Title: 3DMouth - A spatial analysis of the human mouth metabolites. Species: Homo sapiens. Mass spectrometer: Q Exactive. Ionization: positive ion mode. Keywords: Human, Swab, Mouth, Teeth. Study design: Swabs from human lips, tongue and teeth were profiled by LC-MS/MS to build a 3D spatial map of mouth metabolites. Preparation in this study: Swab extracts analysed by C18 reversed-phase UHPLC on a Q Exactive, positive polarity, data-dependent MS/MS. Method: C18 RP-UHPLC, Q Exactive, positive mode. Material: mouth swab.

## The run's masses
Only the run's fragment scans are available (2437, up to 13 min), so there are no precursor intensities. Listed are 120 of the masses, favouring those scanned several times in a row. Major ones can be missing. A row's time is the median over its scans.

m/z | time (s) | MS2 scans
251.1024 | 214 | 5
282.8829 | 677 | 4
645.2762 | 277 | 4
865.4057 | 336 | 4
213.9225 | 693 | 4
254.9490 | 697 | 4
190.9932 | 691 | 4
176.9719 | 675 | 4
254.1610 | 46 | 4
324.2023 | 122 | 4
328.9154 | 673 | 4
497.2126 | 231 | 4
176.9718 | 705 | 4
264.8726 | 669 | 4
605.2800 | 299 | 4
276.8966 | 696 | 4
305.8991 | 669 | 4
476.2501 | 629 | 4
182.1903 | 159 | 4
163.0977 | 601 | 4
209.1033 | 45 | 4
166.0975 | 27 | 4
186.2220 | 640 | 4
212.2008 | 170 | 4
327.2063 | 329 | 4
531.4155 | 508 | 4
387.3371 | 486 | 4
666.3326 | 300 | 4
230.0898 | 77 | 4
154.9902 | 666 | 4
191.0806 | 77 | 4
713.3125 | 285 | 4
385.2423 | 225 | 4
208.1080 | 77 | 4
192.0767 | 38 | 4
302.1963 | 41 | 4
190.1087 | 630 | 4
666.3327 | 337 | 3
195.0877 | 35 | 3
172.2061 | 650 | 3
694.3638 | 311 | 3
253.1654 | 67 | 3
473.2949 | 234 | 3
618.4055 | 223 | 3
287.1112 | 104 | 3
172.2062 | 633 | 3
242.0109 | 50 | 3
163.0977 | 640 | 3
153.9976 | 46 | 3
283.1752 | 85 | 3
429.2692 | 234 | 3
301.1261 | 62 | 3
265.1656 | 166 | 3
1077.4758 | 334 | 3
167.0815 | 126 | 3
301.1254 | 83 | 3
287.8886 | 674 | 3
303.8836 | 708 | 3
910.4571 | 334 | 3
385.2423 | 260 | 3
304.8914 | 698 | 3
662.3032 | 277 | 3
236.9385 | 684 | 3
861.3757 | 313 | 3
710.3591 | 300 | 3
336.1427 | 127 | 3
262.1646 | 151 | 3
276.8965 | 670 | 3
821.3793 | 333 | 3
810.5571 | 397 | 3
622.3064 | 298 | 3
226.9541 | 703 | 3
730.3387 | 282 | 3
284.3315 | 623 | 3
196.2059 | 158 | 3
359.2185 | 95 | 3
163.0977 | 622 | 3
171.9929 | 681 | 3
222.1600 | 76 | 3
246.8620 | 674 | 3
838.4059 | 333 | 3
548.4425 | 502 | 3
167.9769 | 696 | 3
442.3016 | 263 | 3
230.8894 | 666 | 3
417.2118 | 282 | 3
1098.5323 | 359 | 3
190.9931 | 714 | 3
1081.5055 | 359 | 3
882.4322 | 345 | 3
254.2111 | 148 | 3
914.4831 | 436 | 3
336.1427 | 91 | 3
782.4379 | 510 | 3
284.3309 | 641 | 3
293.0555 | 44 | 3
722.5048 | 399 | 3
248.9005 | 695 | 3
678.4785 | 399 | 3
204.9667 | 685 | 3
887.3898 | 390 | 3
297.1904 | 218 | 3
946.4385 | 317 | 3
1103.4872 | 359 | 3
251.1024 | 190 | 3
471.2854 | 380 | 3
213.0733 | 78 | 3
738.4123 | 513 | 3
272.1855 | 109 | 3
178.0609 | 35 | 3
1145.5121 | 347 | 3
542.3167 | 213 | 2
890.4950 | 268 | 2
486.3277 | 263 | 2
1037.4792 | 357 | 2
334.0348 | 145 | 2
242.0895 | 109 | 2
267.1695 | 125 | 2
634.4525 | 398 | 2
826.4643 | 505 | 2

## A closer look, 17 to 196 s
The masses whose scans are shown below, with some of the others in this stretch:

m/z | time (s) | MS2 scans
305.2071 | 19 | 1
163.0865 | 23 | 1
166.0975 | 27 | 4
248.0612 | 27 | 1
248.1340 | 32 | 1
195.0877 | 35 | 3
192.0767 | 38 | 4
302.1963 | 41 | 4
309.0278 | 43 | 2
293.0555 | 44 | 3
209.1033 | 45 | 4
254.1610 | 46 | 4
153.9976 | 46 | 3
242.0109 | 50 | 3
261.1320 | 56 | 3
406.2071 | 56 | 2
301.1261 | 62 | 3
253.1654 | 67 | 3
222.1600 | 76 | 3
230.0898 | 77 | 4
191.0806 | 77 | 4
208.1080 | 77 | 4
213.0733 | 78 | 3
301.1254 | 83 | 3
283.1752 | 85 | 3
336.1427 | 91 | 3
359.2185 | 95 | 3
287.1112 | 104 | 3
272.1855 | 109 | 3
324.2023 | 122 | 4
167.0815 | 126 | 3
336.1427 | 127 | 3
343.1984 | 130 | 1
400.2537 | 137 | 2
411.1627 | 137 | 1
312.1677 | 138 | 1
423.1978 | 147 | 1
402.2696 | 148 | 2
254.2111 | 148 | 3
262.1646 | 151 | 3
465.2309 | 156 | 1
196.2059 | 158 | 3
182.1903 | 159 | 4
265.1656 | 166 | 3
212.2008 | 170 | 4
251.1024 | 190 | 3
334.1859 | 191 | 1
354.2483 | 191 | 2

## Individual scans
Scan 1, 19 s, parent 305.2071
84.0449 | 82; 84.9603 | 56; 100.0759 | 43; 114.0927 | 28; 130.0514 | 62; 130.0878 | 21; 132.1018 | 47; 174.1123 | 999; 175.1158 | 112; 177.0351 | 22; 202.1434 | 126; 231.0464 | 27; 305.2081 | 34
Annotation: Tentative composition C14H29N2O5+. (p = 0.55).
Fragment ions:
- m/z 305.2081 C14H29N2O5+ precursor
- m/z 202.1434 C10H20NO3+
- m/z 174.1123 C8H16NO3+
- m/z 132.1018 C6H14NO2+
- m/z 130.0514 C5H8NO3+
- m/z 100.0759 C5H10NO+
- m/z 84.0449 C4H6NO+

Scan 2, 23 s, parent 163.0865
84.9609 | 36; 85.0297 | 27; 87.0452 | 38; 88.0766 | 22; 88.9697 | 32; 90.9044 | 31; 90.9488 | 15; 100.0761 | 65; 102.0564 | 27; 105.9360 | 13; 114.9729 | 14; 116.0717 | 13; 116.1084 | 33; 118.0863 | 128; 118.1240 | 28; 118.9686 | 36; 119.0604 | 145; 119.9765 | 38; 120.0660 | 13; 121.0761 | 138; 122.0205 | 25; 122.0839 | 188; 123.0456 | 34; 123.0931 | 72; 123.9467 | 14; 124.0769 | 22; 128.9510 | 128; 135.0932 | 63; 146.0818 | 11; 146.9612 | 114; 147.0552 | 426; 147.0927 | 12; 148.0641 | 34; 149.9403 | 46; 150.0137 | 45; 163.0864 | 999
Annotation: Likely formula C9H10N2O ([M+H]+, ion C9H11N2O+). (p = 0.87).
Fragment ions:
- m/z 163.0864 C9H11N2O+ precursor
- m/z 147.0552 C8H7N2O+ (loss of CH4)
- m/z 135.0932 C8H11N2+ (loss of CO)
- m/z 124.0769 C7H10NO+ (loss of C2HN)
- m/z 121.0761 C7H9N2+ (loss of C2H2O)
- m/z 119.0604 C7H7N2+ (loss of C2H4O)

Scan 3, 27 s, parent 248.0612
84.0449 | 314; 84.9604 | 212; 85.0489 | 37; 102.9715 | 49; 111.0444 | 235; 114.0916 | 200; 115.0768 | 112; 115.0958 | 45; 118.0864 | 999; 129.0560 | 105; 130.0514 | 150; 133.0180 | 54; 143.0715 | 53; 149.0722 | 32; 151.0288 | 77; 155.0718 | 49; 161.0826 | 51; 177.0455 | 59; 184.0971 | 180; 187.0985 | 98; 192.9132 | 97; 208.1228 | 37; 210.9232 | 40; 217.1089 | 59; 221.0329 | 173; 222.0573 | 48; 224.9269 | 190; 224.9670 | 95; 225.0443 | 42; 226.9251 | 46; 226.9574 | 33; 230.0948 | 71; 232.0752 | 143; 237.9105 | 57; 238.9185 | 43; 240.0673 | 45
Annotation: Low-mass fragments fit 118.0864 C5H12NO2+, 84.0449 C4H6NO+. Commonly read as 84.0449 (glutamate or glutamine fragment), though other structures fit.

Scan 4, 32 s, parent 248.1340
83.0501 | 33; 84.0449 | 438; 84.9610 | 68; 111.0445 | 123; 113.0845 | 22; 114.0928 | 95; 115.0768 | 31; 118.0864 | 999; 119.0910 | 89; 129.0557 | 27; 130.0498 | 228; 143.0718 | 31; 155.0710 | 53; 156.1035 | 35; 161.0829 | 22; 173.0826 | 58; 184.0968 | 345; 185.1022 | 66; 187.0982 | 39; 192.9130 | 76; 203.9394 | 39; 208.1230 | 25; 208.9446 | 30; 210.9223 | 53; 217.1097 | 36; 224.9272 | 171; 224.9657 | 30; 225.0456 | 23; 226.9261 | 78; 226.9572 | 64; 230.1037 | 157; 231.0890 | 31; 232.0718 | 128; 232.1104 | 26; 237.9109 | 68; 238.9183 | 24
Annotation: Low-mass fragments fit 118.0864 C5H12NO2+, 84.0449 C4H6NO+. Commonly read as 84.0449 (glutamate or glutamine fragment), though other structures fit.

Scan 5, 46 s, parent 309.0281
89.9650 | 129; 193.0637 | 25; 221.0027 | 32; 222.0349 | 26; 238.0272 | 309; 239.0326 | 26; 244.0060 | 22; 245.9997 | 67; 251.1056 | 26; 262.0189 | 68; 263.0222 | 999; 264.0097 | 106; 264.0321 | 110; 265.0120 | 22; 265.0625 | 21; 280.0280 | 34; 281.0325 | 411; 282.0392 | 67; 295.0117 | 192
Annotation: Losses from the precursor: CO to 281.0325, CH3NO to 264.0097, CH2O2 to 263.0222. Formula candidates: C11H9N4O5S+, score 0.42.

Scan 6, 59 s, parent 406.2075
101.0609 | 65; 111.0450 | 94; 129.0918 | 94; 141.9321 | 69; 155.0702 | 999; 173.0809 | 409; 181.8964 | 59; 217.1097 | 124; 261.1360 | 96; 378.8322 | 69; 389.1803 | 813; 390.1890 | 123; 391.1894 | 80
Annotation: [M+NH4]+ of C18H28O9; a weak lead is 1,4,7,14,17-pentaoxacyclotricosane-8,13,18,23-tetrone, O=C1CCCCC(=O)OCCOC(=O)CCCCC(=O)OCCOCCO1 or something close to it. (p = 0.52).
Fragment ions:
- m/z 389.1803 C18H29O9+ (loss of NH3)
- m/z 261.1360 C12H21O6+
- m/z 129.0918 C7H13O2+
- m/z 111.0450 C6H7O2+
- m/z 101.0609 C5H9O2+
Possible structures for C18H28O9 [M+NH4]+ (probability):
- 1,4,7,14,17-pentaoxacyclotricosane-8,13,18,23-tetrone, O=C1CCCCC(=O)OCCOC(=O)CCCCC(=O)OCCOCCO1 (0.37)
- none of these (0.63)

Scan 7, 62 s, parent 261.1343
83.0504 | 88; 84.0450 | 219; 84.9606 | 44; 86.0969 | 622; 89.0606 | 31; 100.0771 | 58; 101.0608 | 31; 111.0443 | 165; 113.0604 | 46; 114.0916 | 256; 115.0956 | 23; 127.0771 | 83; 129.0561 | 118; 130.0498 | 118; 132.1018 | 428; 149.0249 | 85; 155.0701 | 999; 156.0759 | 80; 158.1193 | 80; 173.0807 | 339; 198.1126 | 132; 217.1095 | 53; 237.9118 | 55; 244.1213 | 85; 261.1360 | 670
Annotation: Tentative composition C13H17N4O2+. This ion alone may not settle the call. (p = 0.82).
Fragment ions:
- m/z 261.1360 C13H17N4O2+ precursor
- m/z 217.1095 C11H13N4O+ (loss of C2H4O)
- m/z 127.0771 C7H11O2+
- m/z 114.0916 C6H12NO+
- m/z 113.0604 C6H9O2+
- m/z 111.0443 C6H7O2+
- m/z 100.0771 C5H10NO+
- m/z 86.0969 C5H12N+
- m/z 84.0450 C4H6NO+
- m/z 83.0504 C5H7O+

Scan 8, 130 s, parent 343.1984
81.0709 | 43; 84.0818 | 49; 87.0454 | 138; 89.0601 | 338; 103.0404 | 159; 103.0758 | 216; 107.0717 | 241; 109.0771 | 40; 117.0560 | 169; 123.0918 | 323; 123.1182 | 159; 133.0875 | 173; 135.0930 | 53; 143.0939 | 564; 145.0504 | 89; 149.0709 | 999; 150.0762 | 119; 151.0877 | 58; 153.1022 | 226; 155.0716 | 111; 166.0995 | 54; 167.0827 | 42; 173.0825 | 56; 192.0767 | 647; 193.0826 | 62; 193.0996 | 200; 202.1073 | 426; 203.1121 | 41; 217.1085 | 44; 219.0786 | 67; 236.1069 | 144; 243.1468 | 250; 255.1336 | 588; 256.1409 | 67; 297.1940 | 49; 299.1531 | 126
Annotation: Low-mass fragments fit 123.1182 C9H15+, 89.0601 C4H9O2+, 87.0454 C4H7O2+. Commonly read as 89.0601 (polyethylene glycol unit), though other structures fit.

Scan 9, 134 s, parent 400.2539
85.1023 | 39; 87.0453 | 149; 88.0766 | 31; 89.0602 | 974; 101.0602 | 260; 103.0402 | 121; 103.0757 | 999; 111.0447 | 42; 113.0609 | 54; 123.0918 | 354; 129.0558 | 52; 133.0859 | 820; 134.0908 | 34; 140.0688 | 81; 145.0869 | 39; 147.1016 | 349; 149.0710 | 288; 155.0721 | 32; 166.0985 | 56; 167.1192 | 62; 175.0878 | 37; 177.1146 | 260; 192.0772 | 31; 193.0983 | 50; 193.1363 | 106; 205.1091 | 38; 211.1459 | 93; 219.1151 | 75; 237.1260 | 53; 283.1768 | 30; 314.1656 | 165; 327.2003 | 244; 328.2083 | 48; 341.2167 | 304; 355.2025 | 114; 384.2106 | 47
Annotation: Tentative composition C17H38NO9+. A better scan would help confirm this. (p = 0.80).
Fragment ions:
- m/z 341.2167 C15H33O8+ (loss of C2H5NO)
- m/z 327.2003 C14H31O8+ (loss of C3H7NO)
- m/z 147.1016 C7H15O3+
- m/z 129.0558 C6H9O3+
- m/z 113.0609 C6H9O2+
- m/z 111.0447 C6H7O2+
- m/z 103.0757 C5H11O2+
- m/z 103.0402 C4H7O3+
- m/z 101.0602 C5H9O2+
- m/z 89.0602 C4H9O2+
- m/z 87.0453 C4H7O2+

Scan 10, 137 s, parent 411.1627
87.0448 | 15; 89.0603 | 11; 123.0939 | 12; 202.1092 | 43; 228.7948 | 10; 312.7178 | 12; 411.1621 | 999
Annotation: Composition C18H28NaO9+; not identified further. This ion alone may not settle the call.

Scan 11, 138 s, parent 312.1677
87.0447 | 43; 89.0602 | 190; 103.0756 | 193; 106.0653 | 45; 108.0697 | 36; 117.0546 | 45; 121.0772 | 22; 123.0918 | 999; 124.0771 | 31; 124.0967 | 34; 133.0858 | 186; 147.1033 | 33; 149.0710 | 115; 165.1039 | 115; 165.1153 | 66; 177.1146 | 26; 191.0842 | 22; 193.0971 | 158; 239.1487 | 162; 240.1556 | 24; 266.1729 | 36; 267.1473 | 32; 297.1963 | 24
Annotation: Tentative composition C12H26NO8+. This ion alone may not settle the call. Much of the strong signal is not assigned to this ion.

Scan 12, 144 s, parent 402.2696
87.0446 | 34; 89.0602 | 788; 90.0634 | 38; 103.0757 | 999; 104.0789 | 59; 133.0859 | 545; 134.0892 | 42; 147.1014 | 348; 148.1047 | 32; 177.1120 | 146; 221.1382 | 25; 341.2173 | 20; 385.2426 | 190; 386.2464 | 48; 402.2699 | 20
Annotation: Likely COCCOCCOCCOCCOCCOCCOCCOCCO (C17H36O9, [M+NH4]+). (p = 0.77).
Fragment ions:
- m/z 402.2699 C17H40NO9+ precursor
- m/z 385.2426 C17H37O9+ (loss of NH3)
- m/z 177.1120 C8H17O4+
- m/z 147.1014 C7H15O3+
- m/z 103.0757 C5H11O2+
- m/z 89.0602 C4H9O2+
Possible structures for C17H36O9 [M+NH4]+ (probability):
- COCCOCCOCCOCCOCCOCCOCCOCCO (0.77)
- none of these (0.23)

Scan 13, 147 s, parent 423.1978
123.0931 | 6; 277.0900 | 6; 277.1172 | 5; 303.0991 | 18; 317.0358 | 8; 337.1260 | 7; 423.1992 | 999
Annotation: Comes out with scan 12, and the two masses fit one molecule, C17H36O9, as [M+NH4]+ there and [M+K]+ here. So this ion is probably C17H36KO9+.

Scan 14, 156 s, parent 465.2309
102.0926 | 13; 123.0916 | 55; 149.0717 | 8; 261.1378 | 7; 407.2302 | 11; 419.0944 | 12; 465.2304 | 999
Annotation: Composition C19H38NaO11+; not identified further. This ion alone may not settle the call.

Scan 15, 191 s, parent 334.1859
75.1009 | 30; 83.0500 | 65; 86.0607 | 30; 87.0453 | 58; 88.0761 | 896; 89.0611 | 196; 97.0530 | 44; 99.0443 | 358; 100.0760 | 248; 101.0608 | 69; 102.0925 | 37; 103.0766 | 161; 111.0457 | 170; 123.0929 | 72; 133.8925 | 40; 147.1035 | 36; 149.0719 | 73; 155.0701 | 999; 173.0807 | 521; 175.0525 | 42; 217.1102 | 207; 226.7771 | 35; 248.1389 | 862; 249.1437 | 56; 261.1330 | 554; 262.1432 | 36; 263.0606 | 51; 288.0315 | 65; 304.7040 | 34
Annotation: Low-mass fragments fit 123.0929 C7H11N2+, 111.0457 C6H7O2+, 89.0611 C4H9O2+, 88.0761 C4H10NO+, 87.0453 C4H7O2+. Commonly read as 89.0611 (polyethylene glycol unit), though other structures fit.

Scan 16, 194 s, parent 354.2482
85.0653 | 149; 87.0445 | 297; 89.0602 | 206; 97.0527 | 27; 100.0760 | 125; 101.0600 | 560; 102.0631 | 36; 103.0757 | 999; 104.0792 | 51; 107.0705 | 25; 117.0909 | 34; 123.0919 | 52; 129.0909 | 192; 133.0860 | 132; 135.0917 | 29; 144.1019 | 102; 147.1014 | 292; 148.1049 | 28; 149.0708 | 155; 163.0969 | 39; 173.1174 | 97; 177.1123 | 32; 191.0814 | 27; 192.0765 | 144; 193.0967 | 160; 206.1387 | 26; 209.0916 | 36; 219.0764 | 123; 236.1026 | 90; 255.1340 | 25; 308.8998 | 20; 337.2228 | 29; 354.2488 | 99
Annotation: Likely formula C16H32O7 ([M+NH4]+, ion C16H36NO7+). (p = 0.82). Likely class: Organooxygen compounds. A better scan would help confirm this.
Fragment ions:
- m/z 354.2488 C16H36NO7+ precursor
- m/z 173.1174 C9H17O3+
- m/z 147.1014 C7H15O3+
- m/z 129.0909 C7H13O2+
- m/z 103.0757 C5H11O2+
- m/z 101.0600 C5H9O2+
- m/z 89.0602 C4H9O2+
- m/z 87.0445 C4H7O2+
- m/z 85.0653 C5H9O+

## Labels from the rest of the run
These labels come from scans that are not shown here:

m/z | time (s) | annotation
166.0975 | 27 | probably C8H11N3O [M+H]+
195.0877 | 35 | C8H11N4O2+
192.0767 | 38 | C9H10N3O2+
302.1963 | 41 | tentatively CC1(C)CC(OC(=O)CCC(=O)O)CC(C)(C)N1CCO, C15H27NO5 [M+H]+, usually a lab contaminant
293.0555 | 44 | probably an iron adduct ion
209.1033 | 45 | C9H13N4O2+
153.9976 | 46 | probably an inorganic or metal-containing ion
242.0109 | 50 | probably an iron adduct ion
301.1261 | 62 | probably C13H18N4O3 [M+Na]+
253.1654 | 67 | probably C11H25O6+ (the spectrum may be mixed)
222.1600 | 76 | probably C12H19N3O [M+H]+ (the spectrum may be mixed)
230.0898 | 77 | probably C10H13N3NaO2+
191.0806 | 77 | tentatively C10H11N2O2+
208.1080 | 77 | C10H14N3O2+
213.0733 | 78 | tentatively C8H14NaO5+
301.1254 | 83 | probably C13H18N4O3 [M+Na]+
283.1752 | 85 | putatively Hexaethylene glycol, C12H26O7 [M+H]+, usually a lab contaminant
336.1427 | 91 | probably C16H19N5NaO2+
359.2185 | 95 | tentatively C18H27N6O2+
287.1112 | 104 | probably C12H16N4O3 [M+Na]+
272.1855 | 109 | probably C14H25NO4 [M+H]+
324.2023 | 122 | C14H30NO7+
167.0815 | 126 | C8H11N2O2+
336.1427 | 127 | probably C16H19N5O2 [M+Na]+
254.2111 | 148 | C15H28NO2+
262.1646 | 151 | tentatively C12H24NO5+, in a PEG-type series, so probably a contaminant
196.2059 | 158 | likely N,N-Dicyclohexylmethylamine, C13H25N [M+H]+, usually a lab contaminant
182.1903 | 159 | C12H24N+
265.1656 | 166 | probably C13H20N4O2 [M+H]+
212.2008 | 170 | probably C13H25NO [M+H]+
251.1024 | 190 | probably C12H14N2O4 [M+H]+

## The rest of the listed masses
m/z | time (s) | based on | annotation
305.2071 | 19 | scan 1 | tentatively C14H29N2O5+
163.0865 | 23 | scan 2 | probably C9H10N2O [M+H]+
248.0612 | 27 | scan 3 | not assigned
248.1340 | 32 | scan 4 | not assigned
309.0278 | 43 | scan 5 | not assigned
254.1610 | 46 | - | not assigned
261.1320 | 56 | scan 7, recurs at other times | tentatively C13H17N4O2+ (perhaps background, or a peak's tail)
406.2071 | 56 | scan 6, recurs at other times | tentatively 1,4,7,14,17-pentaoxacyclotricosane-8,13,18,23-tetrone or an isomer, C18H28O9 [M+NH4]+, usually a lab contaminant (perhaps background, or a peak's tail)
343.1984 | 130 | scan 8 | not assigned
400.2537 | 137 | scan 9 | tentatively C17H38NO9+
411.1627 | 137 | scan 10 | probably C18H28NaO9+
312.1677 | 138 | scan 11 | tentatively C12H26NO8+ (the spectrum may be mixed)
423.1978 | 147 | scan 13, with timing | probably [M+K]+ of the molecule that gives 402.2696 (likely COCCOCCOCCOCCOCCOCCOCCOCCO), usually a lab contaminant
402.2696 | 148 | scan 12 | likely COCCOCCOCCOCCOCCOCCOCCOCCO, C17H36O9 [M+NH4]+, usually a lab contaminant
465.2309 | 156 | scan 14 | probably C19H38NaO11+
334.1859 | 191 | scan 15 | not assigned
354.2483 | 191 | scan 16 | probably C16H32O7 [M+NH4]+, in a PEG-type series, so probably a contaminant

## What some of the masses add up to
- At 148 s, 2 masses probably come from one molecule, likely COCCOCCOCCOCCOCCOCCOCCOCCO (C17H36O9), usually a lab contaminant: 402.2696 [M+NH4]+ and 423.1978 [M+K]+.